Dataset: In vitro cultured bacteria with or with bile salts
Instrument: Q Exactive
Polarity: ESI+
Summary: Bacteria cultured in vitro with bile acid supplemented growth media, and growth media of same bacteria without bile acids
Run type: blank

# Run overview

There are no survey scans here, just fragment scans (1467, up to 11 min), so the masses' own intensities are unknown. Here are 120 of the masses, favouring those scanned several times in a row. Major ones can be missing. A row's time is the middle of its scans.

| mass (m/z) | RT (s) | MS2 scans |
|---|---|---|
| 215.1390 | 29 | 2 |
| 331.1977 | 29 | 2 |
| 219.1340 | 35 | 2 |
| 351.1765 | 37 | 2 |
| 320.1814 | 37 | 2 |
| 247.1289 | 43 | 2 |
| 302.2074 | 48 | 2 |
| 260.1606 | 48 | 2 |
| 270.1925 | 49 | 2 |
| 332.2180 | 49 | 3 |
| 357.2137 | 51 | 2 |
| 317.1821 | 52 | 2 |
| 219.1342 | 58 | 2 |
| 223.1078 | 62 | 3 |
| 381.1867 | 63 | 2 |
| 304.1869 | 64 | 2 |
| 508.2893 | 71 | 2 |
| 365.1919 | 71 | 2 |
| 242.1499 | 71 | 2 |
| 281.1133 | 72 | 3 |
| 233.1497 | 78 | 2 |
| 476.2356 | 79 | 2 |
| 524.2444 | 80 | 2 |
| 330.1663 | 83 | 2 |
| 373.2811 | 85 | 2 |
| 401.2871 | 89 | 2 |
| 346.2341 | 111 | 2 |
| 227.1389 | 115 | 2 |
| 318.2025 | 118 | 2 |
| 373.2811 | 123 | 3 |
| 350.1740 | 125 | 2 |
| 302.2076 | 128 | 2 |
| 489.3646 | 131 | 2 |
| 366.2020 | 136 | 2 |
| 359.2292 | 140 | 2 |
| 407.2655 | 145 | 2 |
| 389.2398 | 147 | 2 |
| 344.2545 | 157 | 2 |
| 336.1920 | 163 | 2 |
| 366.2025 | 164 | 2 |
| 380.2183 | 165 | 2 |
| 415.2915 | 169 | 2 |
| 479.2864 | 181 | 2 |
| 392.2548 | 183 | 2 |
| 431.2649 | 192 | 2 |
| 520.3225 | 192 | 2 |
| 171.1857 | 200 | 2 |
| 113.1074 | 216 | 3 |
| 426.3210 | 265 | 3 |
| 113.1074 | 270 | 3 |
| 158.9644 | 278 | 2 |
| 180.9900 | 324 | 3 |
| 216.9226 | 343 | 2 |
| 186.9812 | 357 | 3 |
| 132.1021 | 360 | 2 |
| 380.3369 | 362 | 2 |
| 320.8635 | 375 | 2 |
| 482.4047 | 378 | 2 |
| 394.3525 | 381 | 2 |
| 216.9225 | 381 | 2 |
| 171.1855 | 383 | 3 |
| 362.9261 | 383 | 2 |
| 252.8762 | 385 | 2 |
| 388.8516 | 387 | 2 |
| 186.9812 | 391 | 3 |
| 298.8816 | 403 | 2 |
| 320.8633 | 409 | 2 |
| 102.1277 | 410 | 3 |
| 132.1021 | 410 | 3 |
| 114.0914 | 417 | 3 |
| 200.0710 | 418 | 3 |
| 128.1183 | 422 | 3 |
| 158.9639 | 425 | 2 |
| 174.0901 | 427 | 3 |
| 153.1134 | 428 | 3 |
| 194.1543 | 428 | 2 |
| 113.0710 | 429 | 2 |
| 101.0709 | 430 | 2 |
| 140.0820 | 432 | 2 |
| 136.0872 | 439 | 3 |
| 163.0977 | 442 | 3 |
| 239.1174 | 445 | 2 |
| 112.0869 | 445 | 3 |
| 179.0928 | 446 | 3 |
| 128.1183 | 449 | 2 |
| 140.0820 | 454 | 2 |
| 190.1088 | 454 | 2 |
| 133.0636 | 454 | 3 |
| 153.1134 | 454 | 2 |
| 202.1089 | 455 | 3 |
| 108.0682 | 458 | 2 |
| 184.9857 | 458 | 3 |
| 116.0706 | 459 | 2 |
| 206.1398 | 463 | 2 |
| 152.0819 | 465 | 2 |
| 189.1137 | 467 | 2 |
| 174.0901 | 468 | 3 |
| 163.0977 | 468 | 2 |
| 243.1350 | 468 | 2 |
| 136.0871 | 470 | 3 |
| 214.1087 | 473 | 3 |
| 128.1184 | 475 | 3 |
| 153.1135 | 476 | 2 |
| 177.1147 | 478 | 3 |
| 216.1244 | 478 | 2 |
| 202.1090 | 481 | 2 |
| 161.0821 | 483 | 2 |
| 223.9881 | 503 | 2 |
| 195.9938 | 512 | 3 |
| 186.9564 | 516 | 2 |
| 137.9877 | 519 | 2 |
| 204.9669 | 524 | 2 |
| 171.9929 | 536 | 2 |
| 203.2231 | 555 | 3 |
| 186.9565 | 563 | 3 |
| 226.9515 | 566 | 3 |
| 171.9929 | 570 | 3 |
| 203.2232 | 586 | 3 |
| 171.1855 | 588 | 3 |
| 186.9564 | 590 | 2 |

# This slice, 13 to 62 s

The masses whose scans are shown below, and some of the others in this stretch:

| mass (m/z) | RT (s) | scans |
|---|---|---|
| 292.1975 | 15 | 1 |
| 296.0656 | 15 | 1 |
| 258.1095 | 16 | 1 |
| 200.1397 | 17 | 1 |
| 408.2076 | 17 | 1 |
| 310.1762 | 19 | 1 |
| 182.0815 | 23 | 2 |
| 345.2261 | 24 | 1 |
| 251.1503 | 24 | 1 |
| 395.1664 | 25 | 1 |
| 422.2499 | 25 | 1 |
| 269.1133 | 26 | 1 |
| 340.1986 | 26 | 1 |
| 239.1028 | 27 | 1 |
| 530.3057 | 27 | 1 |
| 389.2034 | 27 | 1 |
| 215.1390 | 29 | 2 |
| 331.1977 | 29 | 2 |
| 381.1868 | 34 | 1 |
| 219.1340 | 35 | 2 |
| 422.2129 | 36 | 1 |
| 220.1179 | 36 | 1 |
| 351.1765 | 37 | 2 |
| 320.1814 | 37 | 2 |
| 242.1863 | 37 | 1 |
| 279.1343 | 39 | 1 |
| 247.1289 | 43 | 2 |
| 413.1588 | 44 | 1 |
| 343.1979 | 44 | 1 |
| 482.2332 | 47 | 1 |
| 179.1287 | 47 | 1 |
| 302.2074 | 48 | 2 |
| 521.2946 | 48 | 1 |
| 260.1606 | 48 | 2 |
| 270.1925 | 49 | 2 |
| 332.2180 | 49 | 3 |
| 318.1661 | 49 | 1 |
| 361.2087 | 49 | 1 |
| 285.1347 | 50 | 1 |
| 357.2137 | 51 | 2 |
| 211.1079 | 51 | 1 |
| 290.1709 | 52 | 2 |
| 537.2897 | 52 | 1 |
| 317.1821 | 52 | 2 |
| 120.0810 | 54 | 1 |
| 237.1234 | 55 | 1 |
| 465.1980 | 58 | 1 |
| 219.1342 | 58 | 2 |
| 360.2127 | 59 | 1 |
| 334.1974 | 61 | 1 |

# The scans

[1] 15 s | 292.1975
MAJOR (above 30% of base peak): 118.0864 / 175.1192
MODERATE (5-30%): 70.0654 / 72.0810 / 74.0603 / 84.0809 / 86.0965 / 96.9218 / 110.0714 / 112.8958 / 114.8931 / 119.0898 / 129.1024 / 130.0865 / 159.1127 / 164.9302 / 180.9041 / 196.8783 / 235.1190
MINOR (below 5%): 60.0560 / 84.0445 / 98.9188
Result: Best ion formula, uncertain: C11H26N5O4+. Another ion of the same compound would help confirm this.
Annotated peaks: 70.0654: C4H8N+ | 72.0810: C4H10N+ | 74.0603: C3H8NO+ | 84.0445: C4H6NO+ | 84.0809: C5H10N+ | 86.0965: C5H12N+ | 110.0714: C5H8N3+ | 118.0864: C5H12NO2+ | 129.1024: C6H13N2O+ | 130.0865: C6H12NO2+ | 159.1127: C7H15N2O2+ | 175.1192: C6H15N4O2+

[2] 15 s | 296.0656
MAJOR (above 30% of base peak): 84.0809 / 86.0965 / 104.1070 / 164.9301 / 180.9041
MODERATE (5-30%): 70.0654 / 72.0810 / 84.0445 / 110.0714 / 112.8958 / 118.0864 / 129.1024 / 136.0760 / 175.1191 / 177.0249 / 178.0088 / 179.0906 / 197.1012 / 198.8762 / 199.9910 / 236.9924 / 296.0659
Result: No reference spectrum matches. No confident formula. Losses from the precursor: C3H9N to 236.9924. Low-mass fragments fit 129.1024 C6H13N2O+, 118.0864 C5H12NO2+, 110.0714 C5H8N3+, 104.1070 C5H14NO+, 86.0965 C5H12N+, 84.0809 C5H10N+, 84.0445 C4H6NO+, 72.0810 C4H10N+, 70.0654 C4H8N+. Commonly read as 104.1070 (choline), 86.0965 (leucine or isoleucine immonium), 84.0809 (lysine or pipecolate immonium), though other structures fit.

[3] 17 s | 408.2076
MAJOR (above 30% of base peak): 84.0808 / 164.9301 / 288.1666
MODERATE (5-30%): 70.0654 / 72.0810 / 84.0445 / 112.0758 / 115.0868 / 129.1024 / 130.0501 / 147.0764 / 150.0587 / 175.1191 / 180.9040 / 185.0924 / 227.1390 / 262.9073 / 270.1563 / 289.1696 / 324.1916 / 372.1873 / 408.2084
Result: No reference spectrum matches. No confident formula. Low-mass fragments fit 147.0764 C5H11N2O3+, 130.0501 C5H8NO3+, 129.1024 C6H13N2O+, 115.0868 C5H11N2O+, 112.0758 C6H10NO+, 84.0808 C5H10N+, 84.0445 C4H6NO+, 72.0810 C4H10N+, 70.0654 C4H8N+. Commonly read as 84.0808 (lysine or pipecolate immonium), 70.0654 (proline immonium), though other structures fit.

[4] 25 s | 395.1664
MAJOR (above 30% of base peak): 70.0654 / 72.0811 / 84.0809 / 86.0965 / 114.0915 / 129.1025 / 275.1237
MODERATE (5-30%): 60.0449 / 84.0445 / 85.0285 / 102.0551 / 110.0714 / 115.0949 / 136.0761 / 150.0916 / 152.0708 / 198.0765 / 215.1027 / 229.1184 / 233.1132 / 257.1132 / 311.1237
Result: Best ion formula, uncertain: C15H27N2O10+.
Possible structures for C15H26N2O10 [M+H]+ (probability): CC(C)C(NCC1(O)OCC(O)C(O)C1O)C(=O)NC(CC(=O)O)C(=O)O (0.20) | CC(C)C(NC(=O)C(N)CC(=O)OC1OC(CO)C(O)C(O)C1O)C(=O)O (in silico) (0.04) | something else (0.76)
Annotated peaks: 60.0449: C2H6NO+ | 70.0654: C4H8N+ | 72.0811: C4H10N+ | 84.0445: C4H6NO+ | 84.0809: C5H10N+ | 85.0285: C4H5O2+ | 86.0965: C5H12N+ | 102.0551: C4H8NO2+ | 114.0915: C6H12NO+ | 129.1025: C6H13N2O+ | 136.0761: C8H10NO+ | 150.0916: C9H12NO+ | 152.0708: C8H10NO2+ | 198.0765: C9H12NO4+ | 215.1027: C9H15N2O4+ | 229.1184: C10H17N2O4+ | 233.1132: C9H17N2O5+ | 257.1132: C11H17N2O5+ | 275.1237: C11H19N2O6+ | 311.1237: C14H19N2O6+

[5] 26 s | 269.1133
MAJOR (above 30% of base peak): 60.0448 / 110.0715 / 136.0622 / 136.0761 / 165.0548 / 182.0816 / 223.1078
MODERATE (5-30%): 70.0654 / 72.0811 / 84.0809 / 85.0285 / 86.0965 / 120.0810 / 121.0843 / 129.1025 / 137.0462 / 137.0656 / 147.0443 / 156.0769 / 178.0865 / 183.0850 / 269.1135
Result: [M+H]+ of C12H16N2O5; a weak lead is Ser-Tyr, NC(CO)C(=O)NC(Cc1ccc(O)cc1)C(=O)O or something close to it.
Annotated peaks: 60.0448: C2H6NO+ | 70.0654: C4H8N+ | 72.0811: C4H10N+ | 84.0809: C5H10N+ | 85.0285: C4H5O2+ | 86.0965: C5H12N+ | 120.0810: C8H10N+ | 129.1025: C6H13N2O+ | 136.0761: C8H10NO+ | 147.0443: C9H7O2+ | 165.0548: C9H9O3+ | 178.0865: C10H12NO2+ loss of C2H5NO3 | 182.0816: C9H12NO3+ loss of C3H5NO2 | 223.1078: C11H15N2O3+ loss of CH2O2 | 269.1135: precursor

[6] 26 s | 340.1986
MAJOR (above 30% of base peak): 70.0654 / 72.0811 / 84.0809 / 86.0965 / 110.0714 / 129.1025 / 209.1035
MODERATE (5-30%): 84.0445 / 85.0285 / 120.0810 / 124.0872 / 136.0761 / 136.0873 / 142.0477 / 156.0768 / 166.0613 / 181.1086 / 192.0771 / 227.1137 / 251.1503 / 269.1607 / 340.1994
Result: [M+H]+ of C15H25N5O4; a weak lead is CCC(C)C(NC(=O)C(Cc1cnc[nH]1)NC(=O)C(C)N)C(=O)O or something close to it.
Possible structures for C15H25N5O4 [M+H]+ (probability): CCC(C)C(NC(=O)C(Cc1cnc[nH]1)NC(=O)C(C)N)C(=O)O (0.12) | something else (0.88)
Annotated peaks: 70.0654: C4H8N+ | 72.0811: C4H10N+ | 84.0445: C4H6NO+ | 84.0809: C5H10N+ | 85.0285: C4H5O2+ | 86.0965: C5H12N+ | 110.0714: C5H8N3+ | 120.0810: C8H10N+ | 124.0872: C6H10N3+ | 129.1025: C6H13N2O+ | 136.0761: C8H10NO+ | 136.0873: C7H10N3+ | 156.0768: C6H10N3O2+ | 166.0613: C7H8N3O2+ | 181.1086: C8H13N4O+ | 192.0771: C9H10N3O2+ | 209.1035: C9H13N4O2+ | 227.1137: C9H15N4O3+ | 251.1503: C12H19N4O2+ loss of C3H7NO2 | 269.1607: C12H21N4O3+ loss of C3H5NO | 340.1994: precursor

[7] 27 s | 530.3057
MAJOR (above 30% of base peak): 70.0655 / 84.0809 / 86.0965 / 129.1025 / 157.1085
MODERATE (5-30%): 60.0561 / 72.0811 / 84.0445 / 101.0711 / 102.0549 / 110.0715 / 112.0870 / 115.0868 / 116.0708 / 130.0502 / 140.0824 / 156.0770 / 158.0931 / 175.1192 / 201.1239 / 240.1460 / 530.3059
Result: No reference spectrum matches. No confident formula. Low-mass fragments fit 158.0931 C6H12N3O2+, 157.1085 C6H13N4O+, 156.0770 C6H10N3O2+, 140.0824 C6H10N3O+, 130.0502 C5H8NO3+, 129.1025 C6H13N2O+, 116.0708 C5H10NO2+, 115.0868 C5H11N2O+, 112.0870 C5H10N3+, 110.0715 C5H8N3+, 102.0549 C4H8NO2+, 101.0711 C4H9N2O+, 86.0965 C5H12N+, 84.0809 C5H10N+, 84.0445 C4H6NO+, 72.0811 C4H10N+, 70.0655 C4H8N+. Commonly read as 110.0715 (histidine immonium), 86.0965 (leucine or isoleucine immonium), 84.0809 (lysine or pipecolate immonium), though other structures fit.

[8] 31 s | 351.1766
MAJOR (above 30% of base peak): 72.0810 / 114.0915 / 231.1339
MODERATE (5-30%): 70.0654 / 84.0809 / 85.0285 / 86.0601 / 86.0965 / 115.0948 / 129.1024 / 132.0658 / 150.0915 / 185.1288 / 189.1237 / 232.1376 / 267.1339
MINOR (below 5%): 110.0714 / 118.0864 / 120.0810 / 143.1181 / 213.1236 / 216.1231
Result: Ion C14H27N2O8+, likely [M+H]+ of C14H26N2O8; structure open.
Possible structures for C14H26N2O8 [M+H]+ (probability): CC(NC(=O)C(NC1OC(CO)C(O)C(O)C1O)C(C)C)C(=O)O (in silico) (0.10) | something else (0.90)
Annotated peaks: 70.0654: C4H8N+ | 72.0810: C4H10N+ | 84.0809: C5H10N+ | 85.0285: C4H5O2+ | 86.0601: C4H8NO+ | 86.0965: C5H12N+ | 114.0915: C6H12NO+ | 118.0864: C5H12NO2+ | 129.1024: C6H13N2O+ | 132.0658: C5H10NO3+ | 150.0915: C9H12NO+ | 185.1288: C9H17N2O2+ | 189.1237: C8H17N2O3+ | 213.1236: C10H17N2O3+ | 216.1231: C10H18NO4+ | 231.1339: C10H19N2O4+ | 267.1339: C13H19N2O4+

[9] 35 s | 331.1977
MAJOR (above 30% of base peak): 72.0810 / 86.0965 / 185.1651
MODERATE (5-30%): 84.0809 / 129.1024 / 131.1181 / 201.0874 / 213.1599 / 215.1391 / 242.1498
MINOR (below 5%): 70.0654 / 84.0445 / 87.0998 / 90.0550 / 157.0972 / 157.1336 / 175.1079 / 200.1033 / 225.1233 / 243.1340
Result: [M+H]+ of C14H26N4O5; a weak lead is Leu-Gln-Ala, CC(C)CC(N)C(=O)NC(CCC(N)=O)C(=O)NC(C)C(=O)O or something close to it.
Annotated peaks: 70.0654: C4H8N+ | 72.0810: C4H10N+ | 84.0809: C5H10N+ | 86.0965: C5H12N+ | 129.1024: C6H13N2O+ | 131.1181: C6H15N2O+ | 175.1079: C7H15N2O3+ | 185.1651: C10H21N2O+ | 200.1033: C8H14N3O3+ | 201.0874: C8H13N2O4+ | 213.1599: C11H21N2O2+ | 215.1391: C10H19N2O3+ | 242.1498: C11H20N3O3+ loss of C3H7NO2

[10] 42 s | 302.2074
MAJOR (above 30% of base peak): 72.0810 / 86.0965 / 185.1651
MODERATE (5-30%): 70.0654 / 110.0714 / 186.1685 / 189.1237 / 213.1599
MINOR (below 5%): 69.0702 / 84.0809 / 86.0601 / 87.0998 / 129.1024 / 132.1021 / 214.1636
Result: [M+H]+ of C14H27N3O4; a weak lead is Ile-Val-Ala, CCC(C)C(N)C(=O)NC(C(=O)NC(C)C(=O)O)C(C)C or something close to it.
Possible structures for C14H27N3O4 [M+H]+ (probability): Ile-Val-Ala, CCC(C)C(N)C(=O)NC(C(=O)NC(C)C(=O)O)C(C)C (0.24) | Val-Ile-Ala, CCC(C)C(NC(=O)C(N)C(C)C)C(=O)NC(C)C(=O)O (0.04) | Leu-Val-Ala, CC(C)CC(N)C(=O)NC(C(=O)NC(C)C(=O)O)C(C)C (0.03) | something else (0.69)
Annotated peaks: 70.0654: C4H8N+ | 72.0810: C4H10N+ | 84.0809: C5H10N+ | 86.0965: C5H12N+ | 110.0714: C5H8N3+ | 129.1024: C6H13N2O+ | 185.1651: C10H21N2O+ | 189.1237: C8H17N2O3+ | 213.1599: C11H21N2O2+ loss of C3H7NO2

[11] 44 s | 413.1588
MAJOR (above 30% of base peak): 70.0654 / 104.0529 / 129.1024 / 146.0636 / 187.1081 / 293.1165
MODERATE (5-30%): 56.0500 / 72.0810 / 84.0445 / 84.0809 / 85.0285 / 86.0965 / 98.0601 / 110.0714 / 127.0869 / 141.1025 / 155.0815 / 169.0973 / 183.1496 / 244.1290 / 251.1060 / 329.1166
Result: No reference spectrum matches. Tentative formulas, best first: C15H29N2O9S+ 0.15. Losses from the precursor: C6H10O5 to 251.1060. Low-mass fragments fit 169.0973 C8H13N2O2+, 155.0815 C7H11N2O2+, 141.1025 C7H13N2O+, 129.1024 C6H13N2O+, 127.0869 C6H11N2O+, 110.0714 C5H8N3+, 98.0601 C5H8NO+, 86.0965 C5H12N+, 85.0285 C4H5O2+, 84.0809 C5H10N+, 84.0445 C4H6NO+, 72.0810 C4H10N+, 70.0654 C4H8N+, 56.0500 C3H6N+. Commonly read as 86.0965 (leucine or isoleucine immonium), 84.0809 (lysine or pipecolate immonium), 70.0654 (proline immonium), though other structures fit.

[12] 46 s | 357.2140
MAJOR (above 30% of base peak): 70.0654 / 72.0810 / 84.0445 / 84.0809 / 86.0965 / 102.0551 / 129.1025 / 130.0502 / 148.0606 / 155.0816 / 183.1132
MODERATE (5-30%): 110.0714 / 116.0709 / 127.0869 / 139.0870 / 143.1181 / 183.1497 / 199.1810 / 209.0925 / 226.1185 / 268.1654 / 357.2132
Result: Ion C16H29N4O5+, likely [M+H]+ of C16H28N4O5; structure open.
Annotated peaks: 70.0654: C4H8N+ | 72.0810: C4H10N+ | 84.0445: C4H6NO+ | 84.0809: C5H10N+ | 86.0965: C5H12N+ | 102.0551: C4H8NO2+ | 110.0714: C5H8N3+ | 116.0709: C5H10NO2+ | 127.0869: C6H11N2O+ | 129.1025: C6H13N2O+ | 130.0502: C5H8NO3+ | 139.0870: C7H11N2O+ | 143.1181: C7H15N2O+ | 148.0606: C5H10NO4+ | 155.0816: C7H11N2O2+ | 183.1132: C9H15N2O2+ | 183.1497: C10H19N2O+ | 199.1810: C11H23N2O+ | 209.0925: C10H13N2O3+ | 226.1185: C10H16N3O3+ | 268.1654: C13H22N3O3+ loss of C3H7NO2 | 357.2132: precursor

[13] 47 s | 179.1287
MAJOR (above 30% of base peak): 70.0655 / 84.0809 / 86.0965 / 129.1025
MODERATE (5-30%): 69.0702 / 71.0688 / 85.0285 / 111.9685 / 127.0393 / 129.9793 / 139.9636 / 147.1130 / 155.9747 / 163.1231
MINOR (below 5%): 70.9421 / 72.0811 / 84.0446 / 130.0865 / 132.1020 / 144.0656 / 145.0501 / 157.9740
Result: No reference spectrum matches. No confident formula. Low-mass fragments fit 86.0965 C5H12N+, 84.0809 C5H10N+, 70.0655 C4H8N+. Commonly read as 86.0965 (leucine or isoleucine immonium), 84.0809 (lysine or pipecolate immonium), 70.0655 (proline immonium), though other structures fit.

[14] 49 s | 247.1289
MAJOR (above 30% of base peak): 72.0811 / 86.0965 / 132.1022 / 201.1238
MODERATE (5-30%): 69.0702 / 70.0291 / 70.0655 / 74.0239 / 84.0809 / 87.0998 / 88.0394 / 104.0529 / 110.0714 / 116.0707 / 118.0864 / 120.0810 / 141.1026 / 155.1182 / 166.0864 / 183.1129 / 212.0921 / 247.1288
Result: Ion C10H19N2O5+, likely [M+H]+ of C10H18N2O5; structure open. Likely class: Carboxylic acids and derivatives.
Annotated peaks: 69.0702: C5H9+ | 70.0291: C3H4NO+ | 70.0655: C4H8N+ | 72.0811: C4H10N+ | 74.0239: C2H4NO2+ | 84.0809: C5H10N+ | 86.0965: C5H12N+ | 88.0394: C3H6NO2+ | 116.0707: C5H10NO2+ | 118.0864: C5H12NO2+ | 120.0810: C8H10N+ | 132.1022: C6H14NO2+ | 141.1026: C7H13N2O+ | 155.1182: C8H15N2O+ loss of C2H4O4 | 166.0864: C9H12NO2+ | 183.1129: C9H15N2O2+ loss of CH2O2 + H2O | 201.1238: C9H17N2O3+ loss of CH2O2 | 212.0921: C10H14NO4+ loss of H2O + NH3 | 247.1288: precursor

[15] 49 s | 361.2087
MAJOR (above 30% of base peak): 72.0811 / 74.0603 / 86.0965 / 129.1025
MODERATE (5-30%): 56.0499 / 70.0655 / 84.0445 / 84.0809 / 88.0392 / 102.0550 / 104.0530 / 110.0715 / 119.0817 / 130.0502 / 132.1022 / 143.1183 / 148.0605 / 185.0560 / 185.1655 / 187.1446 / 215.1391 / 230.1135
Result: Ion C15H29N4O6+, likely [M+H]+ of C15H28N4O6; structure open.
Annotated peaks: 56.0499: C3H6N+ | 70.0655: C4H8N+ | 72.0811: C4H10N+ | 74.0603: C3H8NO+ | 84.0445: C4H6NO+ | 84.0809: C5H10N+ | 86.0965: C5H12N+ | 88.0392: C3H6NO2+ | 102.0550: C4H8NO2+ | 110.0715: C5H8N3+ | 119.0817: C4H11N2O2+ | 129.1025: C6H13N2O+ | 130.0502: C5H8NO3+ | 132.1022: C6H14NO2+ | 143.1183: C7H15N2O+ | 148.0605: C5H10NO4+ | 185.0560: C7H9N2O4+ | 185.1655: C10H21N2O+ | 187.1446: C9H19N2O2+ | 215.1391: C10H19N2O3+ | 230.1135: C9H16N3O4+

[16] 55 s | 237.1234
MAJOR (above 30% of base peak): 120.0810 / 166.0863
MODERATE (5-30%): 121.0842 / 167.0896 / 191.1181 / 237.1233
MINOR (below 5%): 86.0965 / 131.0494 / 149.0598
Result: Ion formula C12H17N2O3+; adduct and structure open.
Annotated peaks: 120.0810: C8H10N+ | 166.0863: C9H12NO2+ loss of C3H5NO | 191.1181: C11H15N2O+ loss of CH2O2 | 237.1233: precursor

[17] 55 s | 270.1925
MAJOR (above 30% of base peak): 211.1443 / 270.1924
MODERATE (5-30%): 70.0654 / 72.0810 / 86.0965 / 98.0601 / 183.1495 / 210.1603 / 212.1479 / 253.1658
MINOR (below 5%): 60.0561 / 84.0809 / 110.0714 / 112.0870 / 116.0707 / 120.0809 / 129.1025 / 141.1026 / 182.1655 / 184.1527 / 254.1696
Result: [M+H]+ of C12H23N5O2; a weak lead is cyclo(L-Leu-Arg), CC(C)CC1NC(=O)C(CCCNC(=N)N)NC1=O or something close to it.
Possible structures for C12H23N5O2 [M+H]+ (probability): cyclo(L-Leu-Arg), CC(C)CC1NC(=O)C(CCCNC(=N)N)NC1=O (0.36) | CCC(C)C1NC(=O)C(CCCNC(=N)N)NC1=O (in silico) (0.08) | something else (0.56)
Annotated peaks: 70.0654: C4H8N+ | 72.0810: C4H10N+ | 84.0809: C5H10N+ | 86.0965: C5H12N+ | 98.0601: C5H8NO+ | 120.0809: C8H10N+ | 129.1025: C6H13N2O+ | 183.1495: C10H19N2O+ loss of C2H5N3O | 210.1603: C11H20N3O+ loss of CH4N2O | 211.1443: C11H19N2O2+ loss of CH5N3 | 253.1658: C12H21N4O2+ loss of NH3 | 270.1924: precursor

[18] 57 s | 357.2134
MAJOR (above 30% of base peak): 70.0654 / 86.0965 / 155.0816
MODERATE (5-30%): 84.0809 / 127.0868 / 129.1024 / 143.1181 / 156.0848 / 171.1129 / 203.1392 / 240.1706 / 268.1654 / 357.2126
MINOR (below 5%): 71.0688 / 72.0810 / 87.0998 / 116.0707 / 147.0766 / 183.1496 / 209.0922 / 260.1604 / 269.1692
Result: Ion C16H29N4O5+, likely [M+H]+ of C16H28N4O5; structure open. Likely class: Polypeptides.
Possible structures for C16H28N4O5 [M+H]+ (probability): CCC(C)C(NC(=O)CNC(=O)C1CCCN1)C(=O)NC(C)C(=O)O (in silico) (0.08) | CC(C)CC(NC(=O)CNC(=O)C1CCCN1)C(=O)NC(C)C(=O)O (in silico) (0.03) | something else (0.89)
Annotated peaks: 70.0654: C4H8N+ | 72.0810: C4H10N+ | 84.0809: C5H10N+ | 86.0965: C5H12N+ | 127.0868: C6H11N2O+ | 129.1024: C6H13N2O+ | 143.1181: C7H15N2O+ | 155.0816: C7H11N2O2+ | 171.1129: C8H15N2O2+ | 203.1392: C9H19N2O3+ | 240.1706: C12H22N3O2+ | 268.1654: C13H22N3O3+ loss of C3H7NO2 | 357.2126: precursor

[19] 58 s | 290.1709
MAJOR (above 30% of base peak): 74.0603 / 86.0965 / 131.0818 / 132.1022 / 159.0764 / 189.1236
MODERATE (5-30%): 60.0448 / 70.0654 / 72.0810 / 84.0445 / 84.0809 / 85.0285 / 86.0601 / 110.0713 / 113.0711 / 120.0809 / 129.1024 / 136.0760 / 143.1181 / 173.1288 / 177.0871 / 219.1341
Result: Ion C12H24N3O5+, likely [M+H]+ of C12H23N3O5; structure open.
Possible structures for C12H23N3O5 [M+H]+ (probability): Thr-Gly-Leu, CC(C)CC(NC(=O)CNC(=O)C(N)C(C)O)C(=O)O (0.29) | Thr-Gly-Ile, CCC(C)C(NC(=O)CNC(=O)C(N)C(C)O)C(=O)O (0.13) | something else (0.58)
Annotated peaks: 60.0448: C2H6NO+ | 70.0654: C4H8N+ | 72.0810: C4H10N+ | 74.0603: C3H8NO+ | 84.0445: C4H6NO+ | 84.0809: C5H10N+ | 85.0285: C4H5O2+ | 86.0601: C4H8NO+ | 86.0965: C5H12N+ | 110.0713: C5H8N3+ | 113.0711: C5H9N2O+ | 120.0809: C8H10N+ | 129.1024: C6H13N2O+ | 131.0818: C5H11N2O2+ | 132.1022: C6H14NO2+ | 136.0760: C8H10NO+ | 143.1181: C7H15N2O+ | 159.0764: C6H11N2O3+ | 173.1288: C8H17N2O2+ | 177.0871: C6H13N2O4+ | 189.1236: C8H17N2O3+ | 219.1341: C9H19N2O4+ loss of C3H5NO

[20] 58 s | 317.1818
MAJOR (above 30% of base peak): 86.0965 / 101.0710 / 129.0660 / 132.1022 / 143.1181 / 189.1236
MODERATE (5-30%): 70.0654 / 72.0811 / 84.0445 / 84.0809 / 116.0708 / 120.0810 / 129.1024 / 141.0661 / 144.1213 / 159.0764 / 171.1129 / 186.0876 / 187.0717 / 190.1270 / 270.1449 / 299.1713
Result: Ion C13H25N4O5+, likely [M+H]+ of C13H24N4O5; structure open.
Annotated peaks: 70.0654: C4H8N+ | 72.0811: C4H10N+ | 84.0445: C4H6NO+ | 84.0809: C5H10N+ | 86.0965: C5H12N+ | 101.0710: C4H9N2O+ | 116.0708: C5H10NO2+ | 120.0810: C8H10N+ | 129.0660: C5H9N2O2+ | 129.1024: C6H13N2O+ | 132.1022: C6H14NO2+ | 141.0661: C6H9N2O2+ | 143.1181: C7H15N2O+ | 159.0764: C6H11N2O3+ | 171.1129: C8H15N2O2+ | 186.0876: C7H12N3O3+ | 187.0717: C7H11N2O4+ | 189.1236: C8H17N2O3+ | 270.1449: C12H20N3O4+ loss of CH5NO | 299.1713: C13H23N4O4+ loss of H2O

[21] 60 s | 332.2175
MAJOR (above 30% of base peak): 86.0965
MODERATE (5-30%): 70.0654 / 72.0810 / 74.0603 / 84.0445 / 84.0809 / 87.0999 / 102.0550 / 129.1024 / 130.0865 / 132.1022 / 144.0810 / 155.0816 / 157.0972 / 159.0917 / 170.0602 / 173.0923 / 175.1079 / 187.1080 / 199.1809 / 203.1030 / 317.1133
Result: [M+H]+ of C15H29N3O5; a weak lead is Leu-Ser-Ile, CCC(C)C(NC(=O)C(CO)NC(=O)C(N)CC(C)C)C(=O)O or something close to it.
Annotated peaks: 70.0654: C4H8N+ | 72.0810: C4H10N+ | 74.0603: C3H8NO+ | 84.0445: C4H6NO+ | 84.0809: C5H10N+ | 86.0965: C5H12N+ | 102.0550: C4H8NO2+ | 129.1024: C6H13N2O+ | 130.0865: C6H12NO2+ | 132.1022: C6H14NO2+ | 144.0810: C10H10N+ | 155.0816: C7H11N2O2+ | 157.0972: C7H13N2O2+ | 159.0917: C10H11N2+ | 170.0602: C11H8NO+ | 173.0923: C7H13N2O3+ | 175.1079: C7H15N2O3+ | 187.1080: C8H15N2O3+ | 199.1809: C11H23N2O+ | 203.1030: C8H15N2O4+

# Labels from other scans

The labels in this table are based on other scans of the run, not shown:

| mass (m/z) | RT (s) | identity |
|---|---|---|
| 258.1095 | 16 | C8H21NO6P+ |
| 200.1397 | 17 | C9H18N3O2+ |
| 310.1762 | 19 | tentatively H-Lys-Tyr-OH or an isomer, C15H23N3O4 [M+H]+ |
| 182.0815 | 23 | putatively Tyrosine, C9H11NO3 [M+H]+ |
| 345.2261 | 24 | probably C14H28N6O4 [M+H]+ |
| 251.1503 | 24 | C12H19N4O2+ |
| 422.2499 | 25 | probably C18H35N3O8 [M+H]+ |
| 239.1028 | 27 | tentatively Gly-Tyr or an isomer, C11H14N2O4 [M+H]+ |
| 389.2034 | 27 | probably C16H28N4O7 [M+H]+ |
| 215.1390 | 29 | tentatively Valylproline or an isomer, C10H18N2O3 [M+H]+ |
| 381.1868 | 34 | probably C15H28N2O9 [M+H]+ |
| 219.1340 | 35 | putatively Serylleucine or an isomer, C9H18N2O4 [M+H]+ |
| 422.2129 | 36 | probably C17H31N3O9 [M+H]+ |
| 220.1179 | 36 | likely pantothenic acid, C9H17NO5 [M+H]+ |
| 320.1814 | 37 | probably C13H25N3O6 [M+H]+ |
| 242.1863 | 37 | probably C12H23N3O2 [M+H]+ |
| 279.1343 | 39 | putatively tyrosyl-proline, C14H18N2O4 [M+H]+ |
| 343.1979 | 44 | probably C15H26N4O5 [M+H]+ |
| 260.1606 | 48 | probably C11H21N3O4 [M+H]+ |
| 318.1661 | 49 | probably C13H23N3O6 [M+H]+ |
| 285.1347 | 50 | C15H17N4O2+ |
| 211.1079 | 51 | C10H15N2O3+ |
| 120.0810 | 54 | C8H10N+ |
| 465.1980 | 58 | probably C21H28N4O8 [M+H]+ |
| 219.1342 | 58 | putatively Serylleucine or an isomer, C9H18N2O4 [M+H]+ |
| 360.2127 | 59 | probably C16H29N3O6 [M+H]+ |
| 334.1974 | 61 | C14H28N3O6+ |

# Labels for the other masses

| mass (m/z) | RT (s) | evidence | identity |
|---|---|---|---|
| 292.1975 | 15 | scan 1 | tentatively C11H26N5O4+ |
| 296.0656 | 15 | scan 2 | unassigned |
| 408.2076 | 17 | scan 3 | unassigned |
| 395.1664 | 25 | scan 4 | tentatively C15H27N2O10+ |
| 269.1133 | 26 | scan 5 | tentatively Ser-Tyr or an isomer, C12H16N2O5 [M+H]+ |
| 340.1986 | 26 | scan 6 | tentatively CCC(C)C(NC(=O)C(Cc1cnc[nH]1)NC(=O)C(C)N)C(=O)O or an isomer, C15H25N5O4 [M+H]+ |
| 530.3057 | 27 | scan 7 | unassigned |
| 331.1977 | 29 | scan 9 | tentatively Leu-Gln-Ala or an isomer, C14H26N4O5 [M+H]+ |
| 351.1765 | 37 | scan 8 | probably C14H26N2O8 [M+H]+ |
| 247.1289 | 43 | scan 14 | probably C10H18N2O5 [M+H]+ |
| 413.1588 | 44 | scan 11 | unassigned |
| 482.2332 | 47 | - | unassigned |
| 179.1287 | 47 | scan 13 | unassigned |
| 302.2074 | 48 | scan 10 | tentatively Ile-Val-Ala or an isomer, C14H27N3O4 [M+H]+ |
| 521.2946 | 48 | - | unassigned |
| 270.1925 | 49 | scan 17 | tentatively cyclo(L-Leu-Arg) or an isomer, C12H23N5O2 [M+H]+ |
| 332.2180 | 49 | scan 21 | tentatively Leu-Ser-Ile or an isomer, C15H29N3O5 [M+H]+ |
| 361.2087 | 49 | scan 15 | probably C15H28N4O6 [M+H]+ |
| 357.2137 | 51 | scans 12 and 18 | probably C16H28N4O5 [M+H]+ |
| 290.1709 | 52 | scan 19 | probably C12H23N3O5 [M+H]+ |
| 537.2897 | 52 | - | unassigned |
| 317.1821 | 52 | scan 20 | probably C13H24N4O5 [M+H]+ |
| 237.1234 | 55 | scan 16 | C12H17N2O3+ |